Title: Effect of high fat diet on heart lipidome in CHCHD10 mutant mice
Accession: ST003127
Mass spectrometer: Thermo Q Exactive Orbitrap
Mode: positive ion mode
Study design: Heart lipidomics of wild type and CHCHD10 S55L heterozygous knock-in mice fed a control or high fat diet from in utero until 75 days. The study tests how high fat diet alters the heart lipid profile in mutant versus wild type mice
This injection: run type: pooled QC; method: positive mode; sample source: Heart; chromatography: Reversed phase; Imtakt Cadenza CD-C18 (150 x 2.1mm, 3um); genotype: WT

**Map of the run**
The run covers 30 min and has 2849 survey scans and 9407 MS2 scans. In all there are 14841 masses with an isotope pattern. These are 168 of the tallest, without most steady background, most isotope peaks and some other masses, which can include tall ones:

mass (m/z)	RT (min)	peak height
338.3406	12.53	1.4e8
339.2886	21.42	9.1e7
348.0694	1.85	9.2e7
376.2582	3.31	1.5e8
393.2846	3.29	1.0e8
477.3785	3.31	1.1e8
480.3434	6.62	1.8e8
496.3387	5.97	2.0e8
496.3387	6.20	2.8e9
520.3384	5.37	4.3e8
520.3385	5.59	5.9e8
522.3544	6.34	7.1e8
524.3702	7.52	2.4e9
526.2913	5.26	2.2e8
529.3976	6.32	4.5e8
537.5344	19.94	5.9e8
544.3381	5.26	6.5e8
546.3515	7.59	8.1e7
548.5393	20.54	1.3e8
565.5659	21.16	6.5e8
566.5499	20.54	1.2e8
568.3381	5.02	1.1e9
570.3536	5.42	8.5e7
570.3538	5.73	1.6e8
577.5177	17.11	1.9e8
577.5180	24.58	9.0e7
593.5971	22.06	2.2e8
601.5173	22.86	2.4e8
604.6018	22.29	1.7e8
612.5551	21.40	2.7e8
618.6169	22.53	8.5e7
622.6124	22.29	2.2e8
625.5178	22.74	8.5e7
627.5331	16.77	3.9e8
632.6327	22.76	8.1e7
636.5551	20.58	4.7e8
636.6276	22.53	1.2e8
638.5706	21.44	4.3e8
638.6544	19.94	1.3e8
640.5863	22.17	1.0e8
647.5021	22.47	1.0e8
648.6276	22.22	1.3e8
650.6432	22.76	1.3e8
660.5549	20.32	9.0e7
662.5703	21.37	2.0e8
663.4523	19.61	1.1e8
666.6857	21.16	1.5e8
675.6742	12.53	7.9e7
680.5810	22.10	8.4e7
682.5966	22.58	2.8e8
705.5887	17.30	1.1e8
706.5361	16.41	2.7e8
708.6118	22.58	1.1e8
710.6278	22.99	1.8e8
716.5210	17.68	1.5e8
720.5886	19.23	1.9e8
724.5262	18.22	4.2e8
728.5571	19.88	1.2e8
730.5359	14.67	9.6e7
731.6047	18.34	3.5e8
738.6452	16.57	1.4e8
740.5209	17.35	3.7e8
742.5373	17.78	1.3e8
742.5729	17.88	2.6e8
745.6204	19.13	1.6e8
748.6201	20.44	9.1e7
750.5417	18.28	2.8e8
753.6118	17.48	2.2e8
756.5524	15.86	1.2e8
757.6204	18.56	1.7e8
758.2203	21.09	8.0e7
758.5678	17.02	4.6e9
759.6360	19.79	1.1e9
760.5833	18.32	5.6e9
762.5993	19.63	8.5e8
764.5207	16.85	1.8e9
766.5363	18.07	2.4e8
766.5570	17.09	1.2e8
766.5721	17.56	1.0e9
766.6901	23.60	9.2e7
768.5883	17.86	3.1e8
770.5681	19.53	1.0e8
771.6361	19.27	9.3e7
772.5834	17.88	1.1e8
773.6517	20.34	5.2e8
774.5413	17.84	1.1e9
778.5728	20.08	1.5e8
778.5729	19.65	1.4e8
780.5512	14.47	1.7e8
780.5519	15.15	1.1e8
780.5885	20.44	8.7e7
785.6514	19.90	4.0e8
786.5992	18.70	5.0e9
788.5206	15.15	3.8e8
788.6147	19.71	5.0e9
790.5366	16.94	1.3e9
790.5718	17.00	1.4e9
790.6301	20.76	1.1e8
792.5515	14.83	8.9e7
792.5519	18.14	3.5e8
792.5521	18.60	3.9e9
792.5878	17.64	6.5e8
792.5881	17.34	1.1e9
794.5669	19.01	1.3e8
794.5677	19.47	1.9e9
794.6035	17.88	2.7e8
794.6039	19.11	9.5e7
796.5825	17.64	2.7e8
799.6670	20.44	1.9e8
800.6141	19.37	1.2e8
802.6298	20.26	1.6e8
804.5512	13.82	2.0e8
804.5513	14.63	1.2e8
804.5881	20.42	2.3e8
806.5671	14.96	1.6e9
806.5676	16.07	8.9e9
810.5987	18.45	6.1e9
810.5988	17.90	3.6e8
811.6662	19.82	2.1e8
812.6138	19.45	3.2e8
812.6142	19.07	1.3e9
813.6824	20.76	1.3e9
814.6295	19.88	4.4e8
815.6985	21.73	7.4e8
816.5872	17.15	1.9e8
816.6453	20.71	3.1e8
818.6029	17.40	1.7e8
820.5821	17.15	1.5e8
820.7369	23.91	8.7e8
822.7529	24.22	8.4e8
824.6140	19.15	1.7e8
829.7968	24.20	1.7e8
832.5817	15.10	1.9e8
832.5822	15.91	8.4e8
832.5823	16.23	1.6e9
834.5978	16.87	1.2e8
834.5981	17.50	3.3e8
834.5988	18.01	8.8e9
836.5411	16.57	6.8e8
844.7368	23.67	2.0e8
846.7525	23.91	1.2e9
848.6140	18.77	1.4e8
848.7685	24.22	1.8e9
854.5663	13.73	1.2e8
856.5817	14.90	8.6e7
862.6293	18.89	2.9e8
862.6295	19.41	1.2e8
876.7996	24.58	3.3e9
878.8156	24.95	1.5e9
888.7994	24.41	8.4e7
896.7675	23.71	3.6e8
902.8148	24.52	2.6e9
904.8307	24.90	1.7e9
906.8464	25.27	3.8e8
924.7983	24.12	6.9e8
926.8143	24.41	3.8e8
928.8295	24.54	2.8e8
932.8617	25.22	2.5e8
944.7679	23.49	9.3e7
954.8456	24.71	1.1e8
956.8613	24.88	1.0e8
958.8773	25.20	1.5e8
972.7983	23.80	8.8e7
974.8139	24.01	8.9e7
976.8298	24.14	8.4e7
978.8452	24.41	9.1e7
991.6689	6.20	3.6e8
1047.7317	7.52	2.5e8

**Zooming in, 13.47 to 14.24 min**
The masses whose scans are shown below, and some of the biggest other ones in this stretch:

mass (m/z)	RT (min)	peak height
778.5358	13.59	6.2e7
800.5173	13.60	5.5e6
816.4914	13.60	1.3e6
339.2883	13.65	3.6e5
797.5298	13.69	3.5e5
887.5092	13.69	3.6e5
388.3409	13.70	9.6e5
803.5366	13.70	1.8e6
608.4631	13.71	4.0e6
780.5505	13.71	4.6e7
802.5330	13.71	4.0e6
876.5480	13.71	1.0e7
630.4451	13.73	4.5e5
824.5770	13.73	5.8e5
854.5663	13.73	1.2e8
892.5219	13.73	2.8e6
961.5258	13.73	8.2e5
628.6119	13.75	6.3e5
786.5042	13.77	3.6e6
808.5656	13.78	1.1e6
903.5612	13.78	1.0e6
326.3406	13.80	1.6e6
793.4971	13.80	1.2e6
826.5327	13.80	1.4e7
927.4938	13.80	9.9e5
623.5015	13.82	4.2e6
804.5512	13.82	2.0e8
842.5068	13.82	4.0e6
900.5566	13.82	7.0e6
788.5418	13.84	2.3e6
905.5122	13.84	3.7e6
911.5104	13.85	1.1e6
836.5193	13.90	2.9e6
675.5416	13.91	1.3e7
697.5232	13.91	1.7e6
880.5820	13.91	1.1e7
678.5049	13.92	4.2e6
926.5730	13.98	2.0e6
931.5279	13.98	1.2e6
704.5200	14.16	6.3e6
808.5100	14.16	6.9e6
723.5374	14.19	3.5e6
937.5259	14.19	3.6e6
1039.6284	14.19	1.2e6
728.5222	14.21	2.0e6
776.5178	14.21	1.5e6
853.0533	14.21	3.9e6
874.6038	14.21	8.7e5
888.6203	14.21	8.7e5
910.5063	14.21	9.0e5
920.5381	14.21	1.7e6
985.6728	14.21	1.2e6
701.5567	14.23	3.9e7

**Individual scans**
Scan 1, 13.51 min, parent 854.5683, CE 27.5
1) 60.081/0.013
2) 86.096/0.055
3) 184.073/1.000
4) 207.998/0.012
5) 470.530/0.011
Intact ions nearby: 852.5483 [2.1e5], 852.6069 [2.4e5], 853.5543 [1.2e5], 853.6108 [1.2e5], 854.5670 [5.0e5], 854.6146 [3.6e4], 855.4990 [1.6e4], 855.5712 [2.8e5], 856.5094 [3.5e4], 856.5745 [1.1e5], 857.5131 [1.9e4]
Fragments are those of a phosphatidylcholine. Mass fits PC 42:10, C50H80NO8P, as [M+H]+. Sum composition; the individual chains are not resolved.
Peak assignments: 86.096 C5H12N+

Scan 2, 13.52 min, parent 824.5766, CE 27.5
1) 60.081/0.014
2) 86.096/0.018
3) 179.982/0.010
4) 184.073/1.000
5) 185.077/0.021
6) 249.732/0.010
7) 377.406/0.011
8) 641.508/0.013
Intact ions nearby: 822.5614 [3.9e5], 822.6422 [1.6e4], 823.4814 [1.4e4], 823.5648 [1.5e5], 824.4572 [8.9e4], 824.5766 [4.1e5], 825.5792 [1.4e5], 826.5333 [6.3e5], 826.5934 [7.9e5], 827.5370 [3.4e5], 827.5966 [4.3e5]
[M+H]+ of PC 38:5;O, C46H82NO9P.

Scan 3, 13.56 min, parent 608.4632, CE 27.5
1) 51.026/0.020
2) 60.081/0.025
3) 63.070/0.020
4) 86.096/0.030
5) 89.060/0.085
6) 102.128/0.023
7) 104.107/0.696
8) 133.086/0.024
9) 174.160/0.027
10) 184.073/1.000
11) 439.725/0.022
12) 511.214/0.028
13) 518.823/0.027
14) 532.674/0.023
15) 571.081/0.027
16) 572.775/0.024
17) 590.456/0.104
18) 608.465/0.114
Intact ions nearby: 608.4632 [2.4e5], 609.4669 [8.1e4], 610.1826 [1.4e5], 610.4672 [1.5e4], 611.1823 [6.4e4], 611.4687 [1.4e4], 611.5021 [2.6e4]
lysophosphatidylcholine; LPC 24:0; C32H66NO7P; [M+H]+. The spectrum gives chain length, not branching or attachment site.
Peak assignments: 104.107 C5H14NO+; 590.456 C32H65NO6P+; 608.465 C32H67NO7P+ (precursor)

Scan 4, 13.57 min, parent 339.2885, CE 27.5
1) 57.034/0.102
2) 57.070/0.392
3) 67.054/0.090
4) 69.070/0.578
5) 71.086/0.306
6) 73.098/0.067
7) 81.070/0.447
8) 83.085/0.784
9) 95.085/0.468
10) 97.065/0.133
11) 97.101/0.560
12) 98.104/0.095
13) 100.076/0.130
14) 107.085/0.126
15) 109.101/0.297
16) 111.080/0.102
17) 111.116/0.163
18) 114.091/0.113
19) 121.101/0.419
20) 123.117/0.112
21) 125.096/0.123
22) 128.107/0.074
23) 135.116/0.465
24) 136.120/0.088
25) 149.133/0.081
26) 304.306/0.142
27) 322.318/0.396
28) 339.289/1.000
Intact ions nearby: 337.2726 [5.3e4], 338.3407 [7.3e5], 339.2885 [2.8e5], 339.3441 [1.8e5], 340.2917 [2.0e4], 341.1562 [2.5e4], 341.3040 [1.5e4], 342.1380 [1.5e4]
Composition C21H39O3+; not identified further.
Peak assignments: 57.034 C3H5O+; 57.070 C4H9+; 67.054 C5H7+; 69.070 C5H9+; 71.086 C5H11+; 81.070 C6H9+; 83.085 C6H11+; 95.085 C7H11+; 97.065 C6H9O+; 97.101 C7H13+; 107.085 C8H11+; 109.101 C8H13+; 111.080 C7H11O+; 111.116 C8H15+; 121.101 C9H13+; 123.117 C9H15+; 125.096 C8H13O+; 135.116 C10H15+; 149.133 C11H17+; 339.289 C21H39O3+ (precursor)

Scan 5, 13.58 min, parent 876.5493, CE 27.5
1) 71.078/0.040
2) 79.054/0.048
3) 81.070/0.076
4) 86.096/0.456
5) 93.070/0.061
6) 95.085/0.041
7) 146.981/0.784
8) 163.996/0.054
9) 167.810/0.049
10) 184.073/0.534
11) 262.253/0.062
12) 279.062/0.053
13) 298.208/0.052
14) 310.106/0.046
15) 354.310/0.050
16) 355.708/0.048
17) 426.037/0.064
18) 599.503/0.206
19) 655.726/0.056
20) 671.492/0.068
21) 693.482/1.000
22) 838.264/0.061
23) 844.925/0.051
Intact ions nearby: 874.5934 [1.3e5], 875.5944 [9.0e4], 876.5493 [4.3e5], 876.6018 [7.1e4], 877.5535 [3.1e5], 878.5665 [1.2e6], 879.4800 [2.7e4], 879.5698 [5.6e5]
Comes out with scan 1, and the two masses fit one molecule, C50H80NO8P, as [M+H]+ there and [M+Na]+ here. A weak lead: PC 42:10, C50H80NO8P, [M+Na]+.
Peak assignments: 79.054 C6H7+; 81.070 C6H9+; 86.096 C5H12N+; 93.070 C7H9+; 95.085 C7H11+; 146.981 C2H5NaO4P+; 163.996 C5H3NNaO4+; 262.253 C18H32N+; 310.106 C18H16NO4+; 599.503 C39H67O4+

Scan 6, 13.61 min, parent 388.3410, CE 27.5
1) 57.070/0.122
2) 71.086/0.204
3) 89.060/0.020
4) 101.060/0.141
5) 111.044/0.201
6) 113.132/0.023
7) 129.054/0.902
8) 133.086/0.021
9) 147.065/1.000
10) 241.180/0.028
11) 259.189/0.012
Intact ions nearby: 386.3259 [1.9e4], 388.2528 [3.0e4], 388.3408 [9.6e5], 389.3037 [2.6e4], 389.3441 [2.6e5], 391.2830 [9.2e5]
Composition C22H46NO4+; not identified further. Class: Fatty Acyls.
Peak assignments: 57.070 C4H9+; 71.086 C5H11+; 101.060 C5H9O2+; 111.044 C6H7O2+; 129.054 C6H9O3+; 147.065 C6H11O4+

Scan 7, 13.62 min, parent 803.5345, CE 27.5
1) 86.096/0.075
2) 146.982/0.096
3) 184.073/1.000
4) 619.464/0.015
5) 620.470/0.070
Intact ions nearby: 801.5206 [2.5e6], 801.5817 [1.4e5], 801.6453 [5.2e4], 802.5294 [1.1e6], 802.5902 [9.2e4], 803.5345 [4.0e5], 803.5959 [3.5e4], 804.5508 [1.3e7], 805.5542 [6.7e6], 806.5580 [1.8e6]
Composition C44H78NNaO8P+; not identified further. The selected precursor is its M+1 isotope peak.

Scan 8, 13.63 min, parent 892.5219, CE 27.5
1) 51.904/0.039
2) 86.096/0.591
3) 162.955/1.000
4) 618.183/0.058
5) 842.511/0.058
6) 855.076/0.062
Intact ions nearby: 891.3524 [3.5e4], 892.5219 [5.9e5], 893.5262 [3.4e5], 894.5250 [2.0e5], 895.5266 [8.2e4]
Appears at about the same time as scan 1, and the two masses fit one molecule, C50H80NO8P, as [M+H]+ there and [M+K]+ here. Probably PC 42:10, C50H80NO8P, as [M+K]+. Another ion of the same compound would help confirm this.
Peak assignments: 86.096 C5H12N+; 162.955 C2H5KO4P+; 842.511 C46H78KNO8P+

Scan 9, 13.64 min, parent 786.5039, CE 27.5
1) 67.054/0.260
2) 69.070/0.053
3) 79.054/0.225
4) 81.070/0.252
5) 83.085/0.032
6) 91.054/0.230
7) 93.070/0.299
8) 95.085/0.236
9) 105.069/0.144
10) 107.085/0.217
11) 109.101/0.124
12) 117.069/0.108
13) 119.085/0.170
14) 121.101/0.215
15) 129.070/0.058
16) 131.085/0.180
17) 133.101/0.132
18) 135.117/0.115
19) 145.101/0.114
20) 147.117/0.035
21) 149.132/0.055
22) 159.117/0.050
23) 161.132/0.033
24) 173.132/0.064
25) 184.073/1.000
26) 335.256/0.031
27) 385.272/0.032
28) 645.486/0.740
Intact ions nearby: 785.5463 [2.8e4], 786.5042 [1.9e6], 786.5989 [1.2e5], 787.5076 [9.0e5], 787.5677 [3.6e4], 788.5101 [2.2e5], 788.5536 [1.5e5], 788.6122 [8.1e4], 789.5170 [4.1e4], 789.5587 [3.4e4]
Composition C45H73NO8P+; not identified further. Class: Glycerophospholipids.
Peak assignments: 67.054 C5H7+; 69.070 C5H9+; 79.054 C6H7+; 81.070 C6H9+; 91.054 C7H7+; 93.070 C7H9+; 95.085 C7H11+; 105.069 C8H9+; 107.085 C8H11+; 109.101 C8H13+; 117.069 C9H9+; 119.085 C9H11+; 121.101 C9H13+; 129.070 C10H9+; 131.085 C10H11+; 133.101 C10H13+; 135.117 C10H15+; 145.101 C11H13+; 149.132 C11H17+; 159.117 C12H15+; 173.132 C13H17+; 645.486 C43H65O4+

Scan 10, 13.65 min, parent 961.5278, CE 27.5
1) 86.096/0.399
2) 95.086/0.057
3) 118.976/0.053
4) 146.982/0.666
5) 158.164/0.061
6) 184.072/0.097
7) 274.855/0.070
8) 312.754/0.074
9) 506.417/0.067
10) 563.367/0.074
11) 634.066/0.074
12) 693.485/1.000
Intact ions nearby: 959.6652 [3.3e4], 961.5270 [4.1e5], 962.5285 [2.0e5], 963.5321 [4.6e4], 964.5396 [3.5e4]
Low-mass fragments fit 95.086 C7H11+, 86.096 C5H12N+.

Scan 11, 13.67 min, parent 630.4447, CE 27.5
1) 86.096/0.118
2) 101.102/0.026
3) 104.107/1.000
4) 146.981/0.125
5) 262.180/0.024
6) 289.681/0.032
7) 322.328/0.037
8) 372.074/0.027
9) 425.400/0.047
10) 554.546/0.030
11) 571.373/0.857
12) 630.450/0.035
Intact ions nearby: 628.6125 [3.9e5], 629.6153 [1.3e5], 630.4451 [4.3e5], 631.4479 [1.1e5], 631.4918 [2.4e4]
Elutes with scan 3, and the two masses fit one molecule, C32H66NO7P, as [M+H]+ there and [M+Na]+ here. A weak lead: LPC 24:0, C32H66NO7P, [M+Na]+.
Peak assignments: 86.096 C5H12N+; 104.107 C5H14NO+; 146.981 C2H5NaO4P+; 425.400 C27H53O3+; 571.373 C29H57NaO7P+; 630.450 C32H66NNaO7P+ (precursor)

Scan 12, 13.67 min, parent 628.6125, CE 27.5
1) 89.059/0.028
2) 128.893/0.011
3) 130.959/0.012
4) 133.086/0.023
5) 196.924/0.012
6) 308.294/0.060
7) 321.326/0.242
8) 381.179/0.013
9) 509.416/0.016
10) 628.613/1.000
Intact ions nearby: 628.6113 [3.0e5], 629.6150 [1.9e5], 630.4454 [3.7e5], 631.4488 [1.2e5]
[M]+ of C41H78N3O; a weak lead is CCCCCCCCC=CCCCCCCCC(=O)NCC[N+]1(C)CCN=C1CCCCCCCC=CCCCCCCCC or something close to it. A better scan would help confirm this.
Peak assignments: 308.294 C20H38NO+; 321.326 C21H41N2+; 628.613 C41H78N3O+ (precursor)

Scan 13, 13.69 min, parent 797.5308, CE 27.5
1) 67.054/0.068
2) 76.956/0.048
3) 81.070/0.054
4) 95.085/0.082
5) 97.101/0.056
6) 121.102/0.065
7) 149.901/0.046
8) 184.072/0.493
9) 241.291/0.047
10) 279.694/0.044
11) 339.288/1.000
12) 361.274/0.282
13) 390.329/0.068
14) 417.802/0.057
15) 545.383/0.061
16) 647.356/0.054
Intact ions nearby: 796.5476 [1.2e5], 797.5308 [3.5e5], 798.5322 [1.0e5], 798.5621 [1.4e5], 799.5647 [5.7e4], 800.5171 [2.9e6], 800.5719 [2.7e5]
Low-mass fragments fit 97.101 C7H13+, 95.085 C7H11+, 81.070 C6H9+, 67.054 C5H7+.

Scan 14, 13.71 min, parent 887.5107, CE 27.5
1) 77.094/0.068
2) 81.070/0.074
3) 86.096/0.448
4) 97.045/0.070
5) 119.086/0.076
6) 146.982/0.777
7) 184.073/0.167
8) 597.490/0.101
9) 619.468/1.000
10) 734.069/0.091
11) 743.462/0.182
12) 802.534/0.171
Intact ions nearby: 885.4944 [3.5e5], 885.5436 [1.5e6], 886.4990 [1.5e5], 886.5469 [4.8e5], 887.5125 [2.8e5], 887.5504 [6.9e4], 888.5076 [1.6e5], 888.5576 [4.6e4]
Low-mass fragments fit 119.086 C9H11+, 86.096 C5H12N+, 81.070 C6H9+.

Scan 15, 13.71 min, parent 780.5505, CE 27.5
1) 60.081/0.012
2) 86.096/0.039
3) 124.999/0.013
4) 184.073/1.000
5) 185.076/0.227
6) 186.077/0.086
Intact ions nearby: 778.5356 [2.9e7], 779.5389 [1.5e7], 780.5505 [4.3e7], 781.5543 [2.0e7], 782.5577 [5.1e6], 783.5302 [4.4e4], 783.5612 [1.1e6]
Fragments are those of a phosphatidylcholine. Mass fits PC 36:5, C44H78NO8P, as [M+H]+. Sum composition; the individual chains are not resolved.

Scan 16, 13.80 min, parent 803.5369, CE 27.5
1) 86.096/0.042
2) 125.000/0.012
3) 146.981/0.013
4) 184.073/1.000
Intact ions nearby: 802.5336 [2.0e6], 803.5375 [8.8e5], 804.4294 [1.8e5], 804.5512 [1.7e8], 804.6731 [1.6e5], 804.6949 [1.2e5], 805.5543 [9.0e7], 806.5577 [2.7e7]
Composition C44H78NNaO8P+; not identified further. The selected precursor is its M+1 isotope peak.

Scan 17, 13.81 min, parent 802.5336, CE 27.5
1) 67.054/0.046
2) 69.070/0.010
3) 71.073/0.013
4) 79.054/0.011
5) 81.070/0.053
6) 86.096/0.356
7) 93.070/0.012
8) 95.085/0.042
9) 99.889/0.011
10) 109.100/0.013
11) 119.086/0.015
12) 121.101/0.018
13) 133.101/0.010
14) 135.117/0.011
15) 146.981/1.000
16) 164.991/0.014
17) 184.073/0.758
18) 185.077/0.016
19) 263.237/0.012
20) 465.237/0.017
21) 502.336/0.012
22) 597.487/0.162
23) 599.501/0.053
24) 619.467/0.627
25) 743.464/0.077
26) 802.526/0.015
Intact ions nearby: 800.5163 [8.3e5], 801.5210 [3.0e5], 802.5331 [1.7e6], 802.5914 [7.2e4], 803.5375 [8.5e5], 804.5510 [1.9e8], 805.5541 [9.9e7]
Elutes with scan 15, and the two masses fit one molecule, C44H78NO8P, as [M+H]+ there and [M+Na]+ here. So this ion is probably C44H78NNaO8P+.
Peak assignments: 67.054 C5H7+; 81.070 C6H9+; 86.096 C5H12N+; 95.085 C7H11+; 146.981 C2H5NaO4P+; 597.487 C39H65O4+; 802.526 C44H78NNaO8P+ (precursor)

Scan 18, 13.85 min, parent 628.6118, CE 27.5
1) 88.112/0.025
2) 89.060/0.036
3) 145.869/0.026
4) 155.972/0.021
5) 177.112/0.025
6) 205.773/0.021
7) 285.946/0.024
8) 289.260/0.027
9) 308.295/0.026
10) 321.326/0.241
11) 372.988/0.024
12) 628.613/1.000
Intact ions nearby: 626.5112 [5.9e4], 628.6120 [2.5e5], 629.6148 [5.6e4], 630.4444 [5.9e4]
[M]+ of C41H78N3O; a weak lead is CCCCCCCCC=CCCCCCCCC(=O)NCC[N+]1(C)CCN=C1CCCCCCCC=CCCCCCCCC or something close to it. A better scan would help confirm this.
Peak assignments: 88.112 C5H14N+; 308.295 C20H38NO+; 321.326 C21H41N2+; 628.613 C41H78N3O+ (precursor)

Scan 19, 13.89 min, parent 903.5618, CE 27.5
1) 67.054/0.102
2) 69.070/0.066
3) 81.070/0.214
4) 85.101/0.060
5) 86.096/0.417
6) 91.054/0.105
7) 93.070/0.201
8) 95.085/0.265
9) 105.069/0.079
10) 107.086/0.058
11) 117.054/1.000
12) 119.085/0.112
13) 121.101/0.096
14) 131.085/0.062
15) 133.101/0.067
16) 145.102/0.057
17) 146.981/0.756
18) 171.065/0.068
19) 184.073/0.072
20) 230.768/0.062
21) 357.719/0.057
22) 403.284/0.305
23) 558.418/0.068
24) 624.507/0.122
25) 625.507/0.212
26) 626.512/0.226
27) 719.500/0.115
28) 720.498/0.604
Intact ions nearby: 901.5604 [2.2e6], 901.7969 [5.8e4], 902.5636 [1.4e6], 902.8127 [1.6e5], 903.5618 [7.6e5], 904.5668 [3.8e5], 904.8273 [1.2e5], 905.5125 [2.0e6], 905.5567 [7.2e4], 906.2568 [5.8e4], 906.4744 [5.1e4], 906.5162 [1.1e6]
Low-mass fragments fit 133.101 C10H13+, 131.085 C10H11+, 121.101 C9H13+, 119.085 C9H11+, 117.054 C5H9O3+, 107.086 C8H11+, 105.069 C8H9+, 95.085 C7H11+, 93.070 C7H9+, 91.054 C7H7+, 86.096 C5H12N+, 85.101 C6H13+, 81.070 C6H9+, 69.070 C5H9+, 67.054 C5H7+.

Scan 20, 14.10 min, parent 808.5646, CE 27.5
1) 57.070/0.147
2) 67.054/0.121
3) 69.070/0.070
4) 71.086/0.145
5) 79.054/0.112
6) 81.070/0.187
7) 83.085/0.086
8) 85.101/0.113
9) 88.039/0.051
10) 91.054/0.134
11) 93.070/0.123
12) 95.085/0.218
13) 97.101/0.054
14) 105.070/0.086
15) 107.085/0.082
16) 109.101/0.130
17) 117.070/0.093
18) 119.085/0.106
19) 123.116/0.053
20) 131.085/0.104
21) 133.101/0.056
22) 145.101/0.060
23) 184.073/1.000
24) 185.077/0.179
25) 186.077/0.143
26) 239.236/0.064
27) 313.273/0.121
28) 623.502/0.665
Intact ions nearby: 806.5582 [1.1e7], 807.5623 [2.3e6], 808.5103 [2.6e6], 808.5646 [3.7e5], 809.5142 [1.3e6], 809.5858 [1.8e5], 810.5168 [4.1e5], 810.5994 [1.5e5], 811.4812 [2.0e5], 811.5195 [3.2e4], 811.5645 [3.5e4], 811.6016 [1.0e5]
Low-mass fragments fit 145.101 C11H13+, 133.101 C10H13+, 131.085 C10H11+, 123.116 C9H15+, 119.085 C9H11+, 117.070 C9H9+, 109.101 C8H13+, 107.085 C8H11+, 105.070 C8H9+, 97.101 C7H13+, 95.085 C7H11+, 93.070 C7H9+, 91.054 C7H7+, 88.039 C3H6NO2+, 85.101 C6H13+, 83.085 C6H11+, 81.070 C6H9+, 79.054 C6H7+, 71.086 C5H11+, 69.070 C5H9+, 67.054 C5H7+, 57.070 C4H9+. The spectrum may be mixed.

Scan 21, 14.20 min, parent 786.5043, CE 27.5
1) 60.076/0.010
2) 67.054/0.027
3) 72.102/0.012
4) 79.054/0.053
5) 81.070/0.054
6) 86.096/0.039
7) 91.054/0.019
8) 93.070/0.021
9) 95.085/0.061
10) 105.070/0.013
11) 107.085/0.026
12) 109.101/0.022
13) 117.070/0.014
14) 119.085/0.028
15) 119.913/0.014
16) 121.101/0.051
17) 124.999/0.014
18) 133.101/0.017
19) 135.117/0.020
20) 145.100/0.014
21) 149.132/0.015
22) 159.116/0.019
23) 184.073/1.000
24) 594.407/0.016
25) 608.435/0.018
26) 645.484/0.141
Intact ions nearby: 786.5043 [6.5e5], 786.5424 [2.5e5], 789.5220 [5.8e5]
Composition C45H73NO8P+; not identified further.
Peak assignments: 79.054 C6H7+; 81.070 C6H9+; 95.085 C7H11+; 121.101 C9H13+

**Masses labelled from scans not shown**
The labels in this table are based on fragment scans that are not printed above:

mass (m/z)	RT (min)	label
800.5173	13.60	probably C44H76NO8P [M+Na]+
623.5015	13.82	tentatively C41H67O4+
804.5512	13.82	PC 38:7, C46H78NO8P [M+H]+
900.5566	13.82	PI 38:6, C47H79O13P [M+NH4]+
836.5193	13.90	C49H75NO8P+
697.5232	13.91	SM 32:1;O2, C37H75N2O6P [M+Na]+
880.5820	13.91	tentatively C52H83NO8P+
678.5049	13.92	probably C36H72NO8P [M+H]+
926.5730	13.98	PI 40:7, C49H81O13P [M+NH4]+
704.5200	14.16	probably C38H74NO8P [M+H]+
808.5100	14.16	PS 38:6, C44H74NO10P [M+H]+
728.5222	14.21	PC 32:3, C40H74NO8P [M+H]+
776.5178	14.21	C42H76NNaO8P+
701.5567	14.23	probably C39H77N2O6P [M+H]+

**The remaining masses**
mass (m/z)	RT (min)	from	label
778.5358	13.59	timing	probably [M+H]+ of the molecule that gives 800.5173 (C44H76NO8P)
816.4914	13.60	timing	probably [M+K]+ of the molecule that gives 800.5173 (C44H76NO8P)
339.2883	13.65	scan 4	C21H39O3+
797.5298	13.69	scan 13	unknown
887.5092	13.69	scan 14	unknown
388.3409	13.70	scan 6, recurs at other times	C22H46NO4+ (perhaps background, or a peak's tail)
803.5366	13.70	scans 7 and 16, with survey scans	probably an isotope peak of 802.5330
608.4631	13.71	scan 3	LPC 24:0, C32H66NO7P [M+H]+
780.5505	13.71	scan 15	PC 36:5, C44H78NO8P [M+H]+
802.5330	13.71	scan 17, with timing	probably [M+Na]+ of the molecule that gives 780.5505 (PC 36:5)
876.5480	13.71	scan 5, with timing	probably [M+Na]+ of the molecule that gives 854.5663 (PC 42:10)
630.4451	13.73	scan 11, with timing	probably [M+Na]+ of the molecule that gives 608.4631 (LPC 24:0)
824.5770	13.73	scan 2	PC 38:5;O, C46H82NO9P [M+H]+
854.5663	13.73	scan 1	PC 42:10, C50H80NO8P [M+H]+
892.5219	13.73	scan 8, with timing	probably [M+K]+ of the molecule that gives 854.5663 (PC 42:10)
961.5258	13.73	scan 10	unknown
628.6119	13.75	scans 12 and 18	tentatively CCCCCCCCC=CCCCCCCCC(=O)NCC[N+]1(C)CCN=C1CCCCCCCC=CCCCCCCCC or an isomer, C41H78N3O [M]+, usually a lab contaminant
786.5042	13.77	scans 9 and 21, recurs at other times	C45H73NO8P+ (perhaps background, or a peak's tail)
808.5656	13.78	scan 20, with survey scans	probably an isotope peak of 804.5512
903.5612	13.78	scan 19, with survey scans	probably an isotope peak of 900.5566
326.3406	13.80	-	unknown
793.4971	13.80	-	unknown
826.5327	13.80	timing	probably [M+Na]+ of the molecule that gives 804.5512 (PC 38:7)
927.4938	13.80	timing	probably [M+2Na-H]+ of the molecule that gives 900.5566 (PI 38:6)
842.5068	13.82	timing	probably [M+K]+ of the molecule that gives 804.5512 (PC 38:7)
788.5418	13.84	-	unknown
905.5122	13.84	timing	probably [M+Na]+ of the molecule that gives 900.5566 (PI 38:6)
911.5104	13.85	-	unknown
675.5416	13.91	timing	probably [M+H]+ of the molecule that gives 697.5232 (SM 32:1;O2)
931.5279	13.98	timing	probably [M+Na]+ of the molecule that gives 926.5730 (PI 40:7)
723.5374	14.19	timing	probably [M+Na]+ of the molecule that gives 701.5567 (C39H77N2O6P)
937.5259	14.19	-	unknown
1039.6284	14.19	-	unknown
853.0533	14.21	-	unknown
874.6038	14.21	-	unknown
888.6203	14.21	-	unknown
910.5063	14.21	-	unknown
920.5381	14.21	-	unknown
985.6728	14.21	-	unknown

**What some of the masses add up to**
- At 13.60 min, 3 masses probably come from one molecule, C44H76NO8P: 800.5173 [M+Na]+, 778.5358 [M+H]+ and 816.4914 [M+K]+.
- At 13.71 min, 2 masses probably come from one molecule, PC 36:5 (C44H78NO8P): 780.5505 [M+H]+ and 802.5330 [M+Na]+.
- At 13.71 min, 2 masses probably come from one molecule, LPC 24:0 (C32H66NO7P): 608.4631 [M+H]+ and 630.4451 [M+Na]+.
- At 13.73 min, 3 masses probably come from one molecule, PC 42:10 (C50H80NO8P): 854.5663 [M+H]+, 876.5480 [M+Na]+ and 892.5219 [M+K]+.
- At 13.82 min, 3 masses probably come from one molecule, PC 38:7 (C46H78NO8P): 804.5512 [M+H]+, 826.5327 [M+Na]+ and 842.5068 [M+K]+.
- At 13.82 min, 3 masses probably come from one molecule, PI 38:6 (C47H79O13P): 900.5566 [M+NH4]+, 905.5122 [M+Na]+ and 927.4938 [M+2Na-H]+.
- At 13.91 min, 2 masses probably come from one molecule, SM 32:1;O2 (C37H75N2O6P): 697.5232 [M+Na]+ and 675.5416 [M+H]+.
- At 13.98 min, 2 masses probably come from one molecule, PI 40:7 (C49H81O13P): 926.5730 [M+NH4]+ and 931.5279 [M+Na]+.
- At 14.23 min, 2 masses probably come from one molecule, C39H77N2O6P: 701.5567 [M+H]+ and 723.5374 [M+Na]+.